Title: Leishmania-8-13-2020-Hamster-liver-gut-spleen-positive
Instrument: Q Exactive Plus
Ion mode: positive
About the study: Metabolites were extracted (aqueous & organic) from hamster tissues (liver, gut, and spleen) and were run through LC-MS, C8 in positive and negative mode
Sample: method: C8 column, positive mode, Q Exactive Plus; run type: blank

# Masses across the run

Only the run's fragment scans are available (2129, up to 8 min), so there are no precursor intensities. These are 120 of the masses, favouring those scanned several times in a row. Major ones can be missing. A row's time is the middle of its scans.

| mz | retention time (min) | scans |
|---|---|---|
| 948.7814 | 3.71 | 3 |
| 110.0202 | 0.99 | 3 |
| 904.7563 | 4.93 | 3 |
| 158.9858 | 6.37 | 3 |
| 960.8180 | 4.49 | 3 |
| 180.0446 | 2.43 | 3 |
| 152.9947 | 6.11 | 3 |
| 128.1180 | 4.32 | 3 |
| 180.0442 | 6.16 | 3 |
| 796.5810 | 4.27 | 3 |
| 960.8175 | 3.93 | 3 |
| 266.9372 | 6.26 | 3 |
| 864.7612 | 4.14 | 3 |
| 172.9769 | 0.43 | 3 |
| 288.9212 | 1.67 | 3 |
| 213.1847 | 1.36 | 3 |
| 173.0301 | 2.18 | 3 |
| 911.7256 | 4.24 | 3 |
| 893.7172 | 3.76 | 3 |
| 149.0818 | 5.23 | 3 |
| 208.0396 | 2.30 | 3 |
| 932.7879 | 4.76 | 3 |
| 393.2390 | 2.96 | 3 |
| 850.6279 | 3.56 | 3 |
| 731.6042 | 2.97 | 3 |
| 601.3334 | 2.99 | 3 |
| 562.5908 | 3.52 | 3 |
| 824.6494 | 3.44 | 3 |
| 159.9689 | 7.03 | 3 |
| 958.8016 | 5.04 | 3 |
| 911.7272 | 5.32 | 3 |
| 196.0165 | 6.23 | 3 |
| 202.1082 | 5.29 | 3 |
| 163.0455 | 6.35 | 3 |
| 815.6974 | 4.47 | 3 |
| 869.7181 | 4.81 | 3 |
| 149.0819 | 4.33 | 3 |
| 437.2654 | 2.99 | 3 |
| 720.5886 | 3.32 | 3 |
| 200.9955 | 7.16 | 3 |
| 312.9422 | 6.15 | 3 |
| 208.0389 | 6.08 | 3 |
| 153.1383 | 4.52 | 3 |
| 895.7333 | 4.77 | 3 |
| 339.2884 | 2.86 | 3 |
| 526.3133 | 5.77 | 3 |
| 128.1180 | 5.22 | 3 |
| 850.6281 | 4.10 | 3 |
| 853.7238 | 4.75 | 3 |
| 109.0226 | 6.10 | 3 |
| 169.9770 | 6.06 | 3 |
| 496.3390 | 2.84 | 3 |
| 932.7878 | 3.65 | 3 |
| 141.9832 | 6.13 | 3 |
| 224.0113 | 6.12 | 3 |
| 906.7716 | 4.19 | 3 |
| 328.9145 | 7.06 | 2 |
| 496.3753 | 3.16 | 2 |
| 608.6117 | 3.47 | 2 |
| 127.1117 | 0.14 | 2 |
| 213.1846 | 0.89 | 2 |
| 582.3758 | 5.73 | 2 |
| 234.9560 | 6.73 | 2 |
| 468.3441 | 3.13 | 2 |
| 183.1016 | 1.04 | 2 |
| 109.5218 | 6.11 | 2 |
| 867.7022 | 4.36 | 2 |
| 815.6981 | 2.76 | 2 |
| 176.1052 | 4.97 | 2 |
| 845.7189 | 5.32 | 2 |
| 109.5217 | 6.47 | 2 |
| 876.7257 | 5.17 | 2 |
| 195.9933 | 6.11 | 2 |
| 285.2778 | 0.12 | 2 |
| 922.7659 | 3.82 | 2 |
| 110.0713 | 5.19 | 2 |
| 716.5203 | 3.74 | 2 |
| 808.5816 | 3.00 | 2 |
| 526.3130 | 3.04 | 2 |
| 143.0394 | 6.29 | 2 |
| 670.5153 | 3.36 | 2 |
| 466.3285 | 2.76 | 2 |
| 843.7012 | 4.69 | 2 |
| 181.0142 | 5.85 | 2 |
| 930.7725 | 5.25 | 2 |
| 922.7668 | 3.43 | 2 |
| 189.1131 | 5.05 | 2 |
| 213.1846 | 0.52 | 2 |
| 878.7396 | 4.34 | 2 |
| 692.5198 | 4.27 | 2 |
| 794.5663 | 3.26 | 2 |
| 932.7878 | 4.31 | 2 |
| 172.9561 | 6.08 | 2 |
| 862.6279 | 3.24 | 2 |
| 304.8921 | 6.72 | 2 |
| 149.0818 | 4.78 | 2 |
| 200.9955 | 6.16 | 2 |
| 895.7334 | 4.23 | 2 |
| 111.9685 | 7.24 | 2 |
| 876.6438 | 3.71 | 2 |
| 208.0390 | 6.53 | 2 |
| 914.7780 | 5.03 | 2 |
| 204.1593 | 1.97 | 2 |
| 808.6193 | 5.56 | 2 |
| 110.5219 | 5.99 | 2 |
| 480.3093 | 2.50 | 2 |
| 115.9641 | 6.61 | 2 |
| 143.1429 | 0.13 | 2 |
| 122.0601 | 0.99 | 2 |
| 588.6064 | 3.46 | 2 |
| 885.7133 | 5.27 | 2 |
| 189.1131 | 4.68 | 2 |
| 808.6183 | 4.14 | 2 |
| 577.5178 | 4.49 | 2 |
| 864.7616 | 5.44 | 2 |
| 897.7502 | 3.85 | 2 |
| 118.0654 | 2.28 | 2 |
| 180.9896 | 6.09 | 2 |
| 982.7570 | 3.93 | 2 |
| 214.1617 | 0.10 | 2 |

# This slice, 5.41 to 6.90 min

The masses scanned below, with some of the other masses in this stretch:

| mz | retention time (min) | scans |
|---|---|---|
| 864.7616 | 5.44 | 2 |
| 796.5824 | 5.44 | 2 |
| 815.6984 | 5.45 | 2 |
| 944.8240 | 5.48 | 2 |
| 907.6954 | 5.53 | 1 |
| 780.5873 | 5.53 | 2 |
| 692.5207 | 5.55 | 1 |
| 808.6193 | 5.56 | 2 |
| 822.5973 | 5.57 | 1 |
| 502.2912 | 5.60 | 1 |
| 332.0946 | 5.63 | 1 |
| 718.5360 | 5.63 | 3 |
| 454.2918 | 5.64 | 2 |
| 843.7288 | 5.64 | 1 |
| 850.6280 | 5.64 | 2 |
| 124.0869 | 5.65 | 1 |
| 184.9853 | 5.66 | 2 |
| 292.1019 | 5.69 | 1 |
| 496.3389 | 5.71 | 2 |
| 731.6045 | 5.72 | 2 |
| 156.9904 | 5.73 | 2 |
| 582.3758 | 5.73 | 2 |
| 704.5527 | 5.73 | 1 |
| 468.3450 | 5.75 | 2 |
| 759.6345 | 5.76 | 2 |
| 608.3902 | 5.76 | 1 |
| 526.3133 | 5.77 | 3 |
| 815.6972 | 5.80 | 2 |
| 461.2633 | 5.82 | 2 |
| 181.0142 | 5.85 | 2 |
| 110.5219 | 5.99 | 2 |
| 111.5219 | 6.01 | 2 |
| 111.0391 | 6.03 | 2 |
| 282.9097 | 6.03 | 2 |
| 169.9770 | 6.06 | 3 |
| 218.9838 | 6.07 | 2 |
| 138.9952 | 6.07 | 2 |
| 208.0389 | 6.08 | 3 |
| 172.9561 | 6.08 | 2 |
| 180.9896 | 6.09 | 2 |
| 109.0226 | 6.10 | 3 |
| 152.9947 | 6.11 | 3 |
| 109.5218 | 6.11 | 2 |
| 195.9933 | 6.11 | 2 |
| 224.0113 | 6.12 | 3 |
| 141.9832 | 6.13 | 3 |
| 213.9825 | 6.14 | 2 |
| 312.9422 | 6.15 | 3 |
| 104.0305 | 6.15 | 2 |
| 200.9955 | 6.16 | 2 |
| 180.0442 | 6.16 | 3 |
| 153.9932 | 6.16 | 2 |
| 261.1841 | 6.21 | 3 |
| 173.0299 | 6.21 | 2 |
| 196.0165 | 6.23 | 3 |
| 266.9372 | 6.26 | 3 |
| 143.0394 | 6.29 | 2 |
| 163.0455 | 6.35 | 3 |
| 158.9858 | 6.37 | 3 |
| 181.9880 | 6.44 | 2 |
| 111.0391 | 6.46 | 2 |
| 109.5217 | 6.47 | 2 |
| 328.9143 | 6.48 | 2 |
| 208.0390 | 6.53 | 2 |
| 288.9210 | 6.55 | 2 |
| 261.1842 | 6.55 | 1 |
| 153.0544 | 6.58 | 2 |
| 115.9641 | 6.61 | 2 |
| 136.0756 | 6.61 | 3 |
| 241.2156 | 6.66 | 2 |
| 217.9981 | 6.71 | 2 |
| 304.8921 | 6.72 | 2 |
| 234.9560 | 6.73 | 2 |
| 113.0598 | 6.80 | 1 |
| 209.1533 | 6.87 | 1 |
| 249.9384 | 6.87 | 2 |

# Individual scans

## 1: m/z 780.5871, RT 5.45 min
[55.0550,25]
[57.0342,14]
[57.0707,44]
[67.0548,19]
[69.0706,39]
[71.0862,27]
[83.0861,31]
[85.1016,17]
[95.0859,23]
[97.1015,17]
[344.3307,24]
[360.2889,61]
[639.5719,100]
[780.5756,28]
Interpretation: Ion formula probably C45H83NO7P+. This scan alone may not settle the call.
Peaks: 55.0550 C4H7+; 57.0342 C3H5O+; 57.0707 C4H9+; 67.0548 C5H7+; 69.0706 C5H9+; 71.0862 C5H11+; 83.0861 C6H11+; 85.1016 C6H13+; 95.0859 C7H11+; 97.1015 C7H13+; 344.3307 C24H42N+; 639.5719 C43H75O3+

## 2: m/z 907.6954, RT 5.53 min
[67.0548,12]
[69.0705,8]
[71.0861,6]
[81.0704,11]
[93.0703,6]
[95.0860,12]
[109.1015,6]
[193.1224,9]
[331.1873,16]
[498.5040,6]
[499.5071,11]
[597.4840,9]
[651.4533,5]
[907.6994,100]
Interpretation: Ion formula probably C55H96NaO8+. This scan alone may not settle the call.
Peaks: 67.0548 C5H7+; 69.0705 C5H9+; 71.0861 C5H11+; 81.0704 C6H9+; 93.0703 C7H9+; 95.0860 C7H11+; 109.1015 C8H13+; 193.1224 C12H17O2+; 907.6994 C55H96NaO8+ (precursor)

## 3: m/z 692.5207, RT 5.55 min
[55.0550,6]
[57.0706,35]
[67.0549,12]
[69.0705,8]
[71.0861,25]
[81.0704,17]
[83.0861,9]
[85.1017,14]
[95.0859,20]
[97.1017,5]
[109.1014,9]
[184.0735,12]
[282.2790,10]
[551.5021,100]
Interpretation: The ion is C37H75NO8P+. Class: Glycerophospholipids.
Peaks: 55.0550 C4H7+; 57.0706 C4H9+; 67.0549 C5H7+; 69.0705 C5H9+; 71.0861 C5H11+; 81.0704 C6H9+; 83.0861 C6H11+; 85.1017 C6H13+; 95.0859 C7H11+; 97.1017 C7H13+; 109.1014 C8H13+; 184.0735 C5H15NO4P+; 282.2790 C18H36NO+

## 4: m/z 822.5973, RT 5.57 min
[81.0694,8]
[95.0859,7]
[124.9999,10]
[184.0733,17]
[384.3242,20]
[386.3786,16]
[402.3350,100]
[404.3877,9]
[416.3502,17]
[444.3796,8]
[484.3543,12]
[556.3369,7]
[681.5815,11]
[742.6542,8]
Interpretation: The ion is C45H86NNaO8P+. Class: Glycerophospholipids. Another ion of the same compound would help confirm this.
Peaks: 81.0694 C6H9+; 95.0859 C7H11+; 384.3242 C24H43NNaO+; 402.3350 C24H45NNaO2+; 404.3877 C25H51NNaO+; 416.3502 C25H47NNaO2+; 556.3369 C27H52NNaO7P+; 681.5815 C43H78NaO4+

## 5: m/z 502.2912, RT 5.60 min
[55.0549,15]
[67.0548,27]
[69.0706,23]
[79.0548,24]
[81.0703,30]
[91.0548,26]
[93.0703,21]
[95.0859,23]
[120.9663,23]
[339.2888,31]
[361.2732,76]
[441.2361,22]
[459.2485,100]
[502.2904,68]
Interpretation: The ion is C23H46NNaO7P+.
Peaks: 55.0549 C4H7+; 67.0548 C5H7+; 69.0706 C5H9+; 79.0548 C6H7+; 81.0703 C6H9+; 91.0548 C7H7+; 93.0703 C7H9+; 95.0859 C7H11+; 361.2732 C21H38NaO3+; 459.2485 C21H41NaO7P+ (loss of C2H5N); 502.2904 C23H46NNaO7P+ (precursor)

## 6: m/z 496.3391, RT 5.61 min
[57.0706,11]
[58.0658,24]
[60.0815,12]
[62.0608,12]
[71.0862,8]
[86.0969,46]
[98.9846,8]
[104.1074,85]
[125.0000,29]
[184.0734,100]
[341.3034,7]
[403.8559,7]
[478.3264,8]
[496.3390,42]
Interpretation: Level 3: LPC 16:0 | C24H50NO7P | [M+H]+. Branching and the place of the chain on the backbone are not determined.
Peaks: 57.0706 C4H9+; 58.0658 C3H8N+; 60.0815 C3H10N+; 62.0608 C2H8NO+; 71.0862 C5H11+; 86.0969 C5H12N+; 98.9846 H4O4P+; 104.1074 C5H14NO+; 125.0000 C2H6O4P+; 184.0734 C5H15NO4P+; 496.3390 C24H51NO7P+ (precursor)

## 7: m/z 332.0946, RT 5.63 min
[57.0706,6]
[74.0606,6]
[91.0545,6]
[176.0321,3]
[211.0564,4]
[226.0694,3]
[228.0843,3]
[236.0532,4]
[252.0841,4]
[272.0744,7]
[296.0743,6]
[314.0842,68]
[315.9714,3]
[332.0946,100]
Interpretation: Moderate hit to N-acetylneuraminate, CC(O)=NC1C(O)CC(O)(C(=O)O)OC1C(O)C(O)CO; C11H19NO9 as [M+Na]+. The formula is firmer than the structure.
Peaks: 226.0694 C8H13NNaO5+; 252.0841 C10H15NNaO5+ (loss of CH4O4); 272.0744 C9H15NNaO7+ (loss of C2H4O2); 314.0842 C11H17NNaO8+ (loss of H2O); 332.0946 C11H19NNaO9+ (precursor)

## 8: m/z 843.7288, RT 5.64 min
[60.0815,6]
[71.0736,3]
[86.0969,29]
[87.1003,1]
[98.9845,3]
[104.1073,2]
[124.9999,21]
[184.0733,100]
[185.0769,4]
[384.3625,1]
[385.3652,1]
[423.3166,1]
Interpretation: Level 3: SM 44:1;O2 | C49H99N2O6P | [M+H]+. Sum composition; the individual chains are not resolved.
Peaks: 60.0815 C3H10N+; 86.0969 C5H12N+; 124.9999 C2H6O4P+; 184.0733 C5H15NO4P+

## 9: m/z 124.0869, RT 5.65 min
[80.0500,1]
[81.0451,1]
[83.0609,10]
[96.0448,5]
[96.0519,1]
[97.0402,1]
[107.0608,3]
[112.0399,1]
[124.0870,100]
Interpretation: The ion is C6H10N3+.
Peaks: 80.0500 C5H6N+ (loss of CH4N2); 81.0451 C4H5N2+ (loss of C2H5N); 83.0609 C4H7N2+ (loss of C2H3N); 107.0608 C6H7N2+ (loss of NH3); 124.0870 C6H10N3+ (precursor)

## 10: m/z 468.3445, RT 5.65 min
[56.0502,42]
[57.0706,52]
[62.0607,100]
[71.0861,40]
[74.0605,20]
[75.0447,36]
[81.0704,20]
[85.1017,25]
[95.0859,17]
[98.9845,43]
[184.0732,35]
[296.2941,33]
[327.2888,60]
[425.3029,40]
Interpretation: The ion is C23H51NO6P+.
Peaks: 56.0502 C3H6N+; 57.0706 C4H9+; 62.0607 C2H8NO+; 71.0861 C5H11+; 74.0605 C3H8NO+; 75.0447 C3H7O2+; 81.0704 C6H9+; 85.1017 C6H13+; 95.0859 C7H11+; 98.9845 H4O4P+; 184.0732 C5H15NO4P+; 425.3029 C21H46O6P+ (loss of C2H5N)

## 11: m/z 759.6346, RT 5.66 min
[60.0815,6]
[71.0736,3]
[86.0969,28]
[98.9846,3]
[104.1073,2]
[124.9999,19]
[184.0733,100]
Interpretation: Fragments are those of a sphingomyelin. Mass fits SM 38:1;O2, C43H87N2O6P, as [M+H]+.
Peaks: 60.0815 C3H10N+; 86.0969 C5H12N+; 124.9999 C2H6O4P+; 184.0733 C5H15NO4P+

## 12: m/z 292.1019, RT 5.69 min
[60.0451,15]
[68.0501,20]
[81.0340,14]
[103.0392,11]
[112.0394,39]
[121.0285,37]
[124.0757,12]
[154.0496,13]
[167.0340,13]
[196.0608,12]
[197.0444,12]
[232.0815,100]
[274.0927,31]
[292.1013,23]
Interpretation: The ion is C11H18NO8+. Class: Organooxygen compounds.
Peaks: 60.0451 C2H6NO+; 68.0501 C4H6N+; 81.0340 C5H5O+; 103.0392 C4H7O3+; 112.0394 C5H6NO2+; 121.0285 C7H5O2+; 124.0757 C7H10NO+; 154.0496 C7H8NO3+; 167.0340 C8H7O4+; 196.0608 C9H10NO4+; 197.0444 C9H9O5+; 232.0815 C9H14NO6+ (loss of C2H4O2); 274.0927 C11H16NO7+ (loss of H2O); 292.1013 C11H18NO8+ (precursor)

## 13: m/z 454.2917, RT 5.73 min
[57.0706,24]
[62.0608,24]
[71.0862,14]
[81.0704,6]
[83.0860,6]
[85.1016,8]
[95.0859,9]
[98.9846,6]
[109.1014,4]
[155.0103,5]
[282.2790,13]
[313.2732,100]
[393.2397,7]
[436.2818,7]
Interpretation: LPE 16:0, C21H44NO7P, [M+H]+; lysophosphatidylethanolamine by its class-specific fragments.
Peaks: 57.0706 C4H9+; 62.0608 C2H8NO+; 71.0862 C5H11+; 81.0704 C6H9+; 83.0860 C6H11+; 85.1016 C6H13+; 95.0859 C7H11+; 98.9846 H4O4P+; 109.1014 C8H13+; 155.0103 C3H8O5P+; 282.2790 C18H36NO+; 393.2397 C19H38O6P+ (loss of C2H7NO); 436.2818 C21H43NO6P+ (loss of H2O)

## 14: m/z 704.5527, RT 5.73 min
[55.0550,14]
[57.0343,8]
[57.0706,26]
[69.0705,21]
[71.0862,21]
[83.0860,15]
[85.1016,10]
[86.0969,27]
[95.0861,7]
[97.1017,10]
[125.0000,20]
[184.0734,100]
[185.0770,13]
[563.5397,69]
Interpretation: The ion is C39H79NO7P+.
Peaks: 55.0550 C4H7+; 57.0343 C3H5O+; 57.0706 C4H9+; 69.0705 C5H9+; 71.0862 C5H11+; 83.0860 C6H11+; 85.1016 C6H13+; 86.0969 C5H12N+; 95.0861 C7H11+; 97.1017 C7H13+; 125.0000 C2H6O4P+; 184.0734 C5H15NO4P+; 563.5397 C37H71O3+

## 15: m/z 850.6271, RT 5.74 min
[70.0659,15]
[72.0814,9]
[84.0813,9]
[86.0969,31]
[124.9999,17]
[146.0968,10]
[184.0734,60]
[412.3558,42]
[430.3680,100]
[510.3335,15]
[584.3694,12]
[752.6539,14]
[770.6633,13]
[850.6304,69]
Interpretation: Formula only (level 4): ion C49H89NO8P+; adduct uncertain.
Peaks: 70.0659 C4H8N+; 72.0814 C4H10N+; 84.0813 C5H10N+; 86.0969 C5H12N+; 124.9999 C2H6O4P+; 146.0968 C10H12N+; 184.0734 C5H15NO4P+; 430.3680 C28H48NO2+; 850.6304 C49H89NO8P+ (precursor)

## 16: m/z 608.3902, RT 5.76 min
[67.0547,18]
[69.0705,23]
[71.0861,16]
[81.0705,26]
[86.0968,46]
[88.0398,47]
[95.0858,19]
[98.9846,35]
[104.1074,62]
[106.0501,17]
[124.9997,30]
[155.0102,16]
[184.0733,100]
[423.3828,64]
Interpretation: The ion is C30H59NO9P+. Class: Glycerophospholipids.
Peaks: 67.0547 C5H7+; 69.0705 C5H9+; 71.0861 C5H11+; 81.0705 C6H9+; 86.0968 C5H12N+; 88.0398 C3H6NO2+; 95.0858 C7H11+; 98.9846 H4O4P+; 104.1074 C5H14NO+; 106.0501 C3H8NO3+; 124.9997 C2H6O4P+; 155.0102 C3H8O5P+; 184.0733 C5H15NO4P+; 423.3828 C27H51O3+

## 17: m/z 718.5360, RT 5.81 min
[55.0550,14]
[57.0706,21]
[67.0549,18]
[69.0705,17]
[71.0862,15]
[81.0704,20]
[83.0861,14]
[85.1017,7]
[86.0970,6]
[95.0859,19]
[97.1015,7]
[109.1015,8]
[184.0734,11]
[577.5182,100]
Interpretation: The ion is C39H77NO8P+. Class: Glycerophospholipids.
Peaks: 55.0550 C4H7+; 57.0706 C4H9+; 67.0549 C5H7+; 69.0705 C5H9+; 71.0862 C5H11+; 81.0704 C6H9+; 83.0861 C6H11+; 85.1017 C6H13+; 86.0970 C5H12N+; 95.0859 C7H11+; 97.1015 C7H13+; 109.1015 C8H13+; 184.0734 C5H15NO4P+; 577.5182 C37H69O4+

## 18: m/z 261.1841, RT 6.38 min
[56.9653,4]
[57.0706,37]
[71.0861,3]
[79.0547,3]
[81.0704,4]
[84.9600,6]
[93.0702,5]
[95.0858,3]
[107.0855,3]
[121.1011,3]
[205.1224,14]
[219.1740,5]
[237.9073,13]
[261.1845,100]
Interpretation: The ion is C17H25O2+.
Peaks: 57.0706 C4H9+; 71.0861 C5H11+; 79.0547 C6H7+; 81.0704 C6H9+; 93.0702 C7H9+; 95.0858 C7H11+; 107.0855 C8H11+; 121.1011 C9H13+; 205.1224 C13H17O2+ (loss of C4H8); 219.1740 C15H23O+ (loss of C2H2O); 261.1845 C17H25O2+ (precursor)

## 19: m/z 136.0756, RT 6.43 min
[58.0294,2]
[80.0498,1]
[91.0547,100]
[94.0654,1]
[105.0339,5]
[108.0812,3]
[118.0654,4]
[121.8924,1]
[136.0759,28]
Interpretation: The ion is C8H10NO+. Class: Benzene and substituted derivatives.
Peaks: 91.0547 C7H7+ (loss of CH3NO); 105.0339 C7H5O+ (loss of CH5N); 118.0654 C8H8N+ (loss of H2O); 136.0759 C8H10NO+ (precursor)

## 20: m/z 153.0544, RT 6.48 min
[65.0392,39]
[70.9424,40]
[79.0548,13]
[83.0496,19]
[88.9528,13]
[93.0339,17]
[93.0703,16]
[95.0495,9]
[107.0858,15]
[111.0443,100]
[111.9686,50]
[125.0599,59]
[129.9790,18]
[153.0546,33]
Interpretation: The ion is C8H9O3+.
Peaks: 65.0392 C5H5+ (loss of C3H4O3); 79.0548 C6H7+ (loss of C2H2O3); 83.0496 C5H7O+ (loss of C3H2O2); 93.0339 C6H5O+ (loss of C2H4O2); 95.0495 C6H7O+ (loss of C2H2O2); 111.0443 C6H7O2+ (loss of C2H2O); 125.0599 C7H9O2+ (loss of CO); 153.0546 C8H9O3+ (precursor)

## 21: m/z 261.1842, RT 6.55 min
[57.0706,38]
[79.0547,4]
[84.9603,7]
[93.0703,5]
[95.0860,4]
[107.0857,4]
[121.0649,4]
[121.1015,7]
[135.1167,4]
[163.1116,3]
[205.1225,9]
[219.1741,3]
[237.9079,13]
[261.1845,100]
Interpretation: The ion is C17H25O2+.
Peaks: 57.0706 C4H9+; 79.0547 C6H7+; 93.0703 C7H9+; 95.0860 C7H11+; 107.0857 C8H11+; 121.0649 C8H9O+; 121.1015 C9H13+; 135.1167 C10H15+; 163.1116 C11H15O+ (loss of C6H10O); 205.1225 C13H17O2+ (loss of C4H8); 219.1741 C15H23O+ (loss of C2H2O); 261.1845 C17H25O2+ (precursor)

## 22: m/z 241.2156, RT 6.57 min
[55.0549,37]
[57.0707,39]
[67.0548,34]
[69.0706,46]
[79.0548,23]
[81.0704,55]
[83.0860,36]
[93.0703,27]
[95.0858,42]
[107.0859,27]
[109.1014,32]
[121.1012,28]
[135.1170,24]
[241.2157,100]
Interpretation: The ion is C15H29O2+.
Peaks: 55.0549 C4H7+; 57.0707 C4H9+; 67.0548 C5H7+; 69.0706 C5H9+; 79.0548 C6H7+; 81.0704 C6H9+; 83.0860 C6H11+; 93.0703 C7H9+; 95.0858 C7H11+; 107.0859 C8H11+; 109.1014 C8H13+; 121.1012 C9H13+; 241.2157 C15H29O2+ (precursor)

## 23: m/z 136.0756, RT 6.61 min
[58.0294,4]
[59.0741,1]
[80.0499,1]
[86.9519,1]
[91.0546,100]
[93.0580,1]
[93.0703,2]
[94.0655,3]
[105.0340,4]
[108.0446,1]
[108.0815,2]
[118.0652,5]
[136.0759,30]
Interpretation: The ion is C8H10NO+.
Peaks: 91.0546 C7H7+ (loss of CH3NO); 105.0340 C7H5O+ (loss of CH5N); 118.0652 C8H8N+ (loss of H2O); 136.0759 C8H10NO+ (precursor)

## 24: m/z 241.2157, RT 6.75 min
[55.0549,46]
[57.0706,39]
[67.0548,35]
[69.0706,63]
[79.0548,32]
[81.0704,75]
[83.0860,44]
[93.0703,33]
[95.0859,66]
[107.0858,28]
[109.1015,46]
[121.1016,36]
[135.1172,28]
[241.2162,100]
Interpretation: Likely formula C15H28O2 ([M+H]+, ion C15H29O2+). Class: Fatty Acyls.
Peaks: 55.0549 C4H7+; 57.0706 C4H9+; 67.0548 C5H7+; 69.0706 C5H9+; 79.0548 C6H7+; 81.0704 C6H9+; 83.0860 C6H11+; 93.0703 C7H9+; 95.0859 C7H11+; 107.0858 C8H11+; 109.1015 C8H13+; 121.1016 C9H13+; 241.2162 C15H29O2+ (precursor)

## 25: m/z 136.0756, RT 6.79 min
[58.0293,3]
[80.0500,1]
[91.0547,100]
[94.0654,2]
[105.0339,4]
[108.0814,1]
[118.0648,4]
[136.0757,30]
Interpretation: The ion is C8H10NO+. Class: Benzene and substituted derivatives.
Peaks: 91.0547 C7H7+ (loss of CH3NO); 105.0339 C7H5O+ (loss of CH5N); 118.0648 C8H8N+ (loss of H2O); 136.0757 C8H10NO+ (precursor)

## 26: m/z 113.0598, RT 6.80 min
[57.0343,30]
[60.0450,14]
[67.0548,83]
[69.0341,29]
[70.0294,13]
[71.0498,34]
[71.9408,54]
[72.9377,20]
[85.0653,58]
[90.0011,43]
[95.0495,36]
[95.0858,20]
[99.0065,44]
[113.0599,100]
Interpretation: The ion is C6H9O2+.
Peaks: 57.0343 C3H5O+ (loss of C3H4O); 67.0548 C5H7+ (loss of CH2O2); 69.0341 C4H5O+ (loss of C2H4O); 71.0498 C4H7O+ (loss of C2H2O); 85.0653 C5H9O+ (loss of CO); 95.0495 C6H7O+ (loss of H2O); 113.0599 C6H9O2+ (precursor)

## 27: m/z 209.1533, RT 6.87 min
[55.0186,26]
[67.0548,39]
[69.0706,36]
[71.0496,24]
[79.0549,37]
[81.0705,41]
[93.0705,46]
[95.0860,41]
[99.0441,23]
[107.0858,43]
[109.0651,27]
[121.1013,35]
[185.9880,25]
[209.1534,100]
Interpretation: The ion is C13H21O2+.
Peaks: 55.0186 C3H3O+; 67.0548 C5H7+; 69.0706 C5H9+; 71.0496 C4H7O+; 79.0549 C6H7+; 81.0705 C6H9+; 93.0705 C7H9+; 95.0860 C7H11+; 99.0441 C5H7O2+; 107.0858 C8H11+; 109.0651 C7H9O+; 121.1013 C9H13+ (loss of C4H8O2); 209.1534 C13H21O2+ (precursor)

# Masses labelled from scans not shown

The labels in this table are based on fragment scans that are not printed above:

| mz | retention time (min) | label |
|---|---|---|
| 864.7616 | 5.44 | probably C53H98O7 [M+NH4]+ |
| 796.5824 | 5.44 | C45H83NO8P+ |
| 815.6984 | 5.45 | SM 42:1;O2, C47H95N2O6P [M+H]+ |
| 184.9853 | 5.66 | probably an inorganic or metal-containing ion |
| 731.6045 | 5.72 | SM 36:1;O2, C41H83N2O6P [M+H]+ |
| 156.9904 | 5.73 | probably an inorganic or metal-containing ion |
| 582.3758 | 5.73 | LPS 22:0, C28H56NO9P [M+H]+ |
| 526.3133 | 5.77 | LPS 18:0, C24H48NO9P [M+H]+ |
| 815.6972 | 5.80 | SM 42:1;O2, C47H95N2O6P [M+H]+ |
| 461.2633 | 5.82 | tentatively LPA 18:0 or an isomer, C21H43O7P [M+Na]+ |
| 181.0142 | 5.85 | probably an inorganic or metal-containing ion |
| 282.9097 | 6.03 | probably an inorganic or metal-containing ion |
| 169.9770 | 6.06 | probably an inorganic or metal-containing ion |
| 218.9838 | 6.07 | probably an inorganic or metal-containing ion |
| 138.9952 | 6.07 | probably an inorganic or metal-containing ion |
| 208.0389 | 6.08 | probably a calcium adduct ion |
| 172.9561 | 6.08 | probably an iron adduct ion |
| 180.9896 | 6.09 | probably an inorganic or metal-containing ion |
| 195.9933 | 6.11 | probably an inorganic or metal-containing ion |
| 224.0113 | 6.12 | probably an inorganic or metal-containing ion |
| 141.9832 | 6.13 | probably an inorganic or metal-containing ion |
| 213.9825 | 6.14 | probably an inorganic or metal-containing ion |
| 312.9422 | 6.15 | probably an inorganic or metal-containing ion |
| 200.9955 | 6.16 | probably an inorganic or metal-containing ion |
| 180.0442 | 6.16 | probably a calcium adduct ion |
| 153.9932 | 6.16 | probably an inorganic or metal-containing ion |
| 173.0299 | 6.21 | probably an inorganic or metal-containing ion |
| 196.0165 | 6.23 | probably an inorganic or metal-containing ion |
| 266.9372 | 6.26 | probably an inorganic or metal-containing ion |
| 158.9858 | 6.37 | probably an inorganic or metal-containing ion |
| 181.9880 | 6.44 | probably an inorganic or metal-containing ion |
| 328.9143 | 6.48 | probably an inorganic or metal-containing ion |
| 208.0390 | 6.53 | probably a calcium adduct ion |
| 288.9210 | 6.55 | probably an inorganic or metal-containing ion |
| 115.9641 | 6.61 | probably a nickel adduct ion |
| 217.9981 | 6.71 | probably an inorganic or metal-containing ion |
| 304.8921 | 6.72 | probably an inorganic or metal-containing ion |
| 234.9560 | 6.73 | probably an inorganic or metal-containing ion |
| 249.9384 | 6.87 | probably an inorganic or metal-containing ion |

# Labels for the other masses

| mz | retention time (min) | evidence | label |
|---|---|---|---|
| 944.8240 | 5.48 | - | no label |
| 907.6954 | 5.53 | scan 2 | tentatively C55H96NaO8+ |
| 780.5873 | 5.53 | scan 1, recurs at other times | tentatively C45H83NO7P+ (perhaps background, or a peak's tail) |
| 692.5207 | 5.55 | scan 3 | C37H75NO8P+ |
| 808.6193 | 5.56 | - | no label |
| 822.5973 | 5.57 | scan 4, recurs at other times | probably C45H86NNaO8P+ (perhaps background, or a peak's tail) |
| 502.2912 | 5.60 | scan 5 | C23H46NNaO7P+ |
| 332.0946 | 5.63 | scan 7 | tentatively N-acetylneuraminate or an isomer, C11H19NO9 [M+Na]+ |
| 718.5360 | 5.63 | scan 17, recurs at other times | C39H77NO8P+ (perhaps background, or a peak's tail) |
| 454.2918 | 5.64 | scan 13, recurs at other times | LPE 16:0, C21H44NO7P [M+H]+ (perhaps background, or a peak's tail) |
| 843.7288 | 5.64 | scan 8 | SM 44:1;O2, C49H99N2O6P [M+H]+ |
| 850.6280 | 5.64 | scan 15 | C49H89NO8P+ |
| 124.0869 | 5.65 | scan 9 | C6H10N3+ |
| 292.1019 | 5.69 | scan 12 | C11H18NO8+ |
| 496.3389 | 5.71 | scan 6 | LPC 16:0, C24H50NO7P [M+H]+ |
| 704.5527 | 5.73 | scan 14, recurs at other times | C39H79NO7P+ (perhaps background, or a peak's tail) |
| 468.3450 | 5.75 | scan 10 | C23H51NO6P+ |
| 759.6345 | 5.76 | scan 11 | SM 38:1;O2, C43H87N2O6P [M+H]+ |
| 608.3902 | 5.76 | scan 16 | C30H59NO9P+ |
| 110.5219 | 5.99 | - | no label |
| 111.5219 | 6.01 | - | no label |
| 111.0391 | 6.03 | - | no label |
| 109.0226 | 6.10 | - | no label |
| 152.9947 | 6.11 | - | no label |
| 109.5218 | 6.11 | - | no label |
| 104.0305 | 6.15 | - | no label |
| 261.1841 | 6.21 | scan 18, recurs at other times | C17H25O2+ (perhaps background, or a peak's tail) |
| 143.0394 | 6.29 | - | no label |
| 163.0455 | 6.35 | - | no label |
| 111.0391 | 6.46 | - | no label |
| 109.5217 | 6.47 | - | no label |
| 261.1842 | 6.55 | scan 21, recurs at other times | C17H25O2+ (perhaps background, or a peak's tail) |
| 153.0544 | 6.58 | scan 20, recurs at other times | C8H9O3+ (perhaps background, or a peak's tail) |
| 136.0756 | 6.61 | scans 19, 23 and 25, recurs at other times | C8H10NO+ (perhaps background, or a peak's tail) |
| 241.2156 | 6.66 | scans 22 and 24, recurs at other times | probably C15H28O2 [M+H]+ (perhaps background, or a peak's tail) |
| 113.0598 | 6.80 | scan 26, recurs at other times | C6H9O2+ (perhaps background, or a peak's tail) |
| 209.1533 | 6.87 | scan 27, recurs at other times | C13H21O2+ (perhaps background, or a peak's tail) |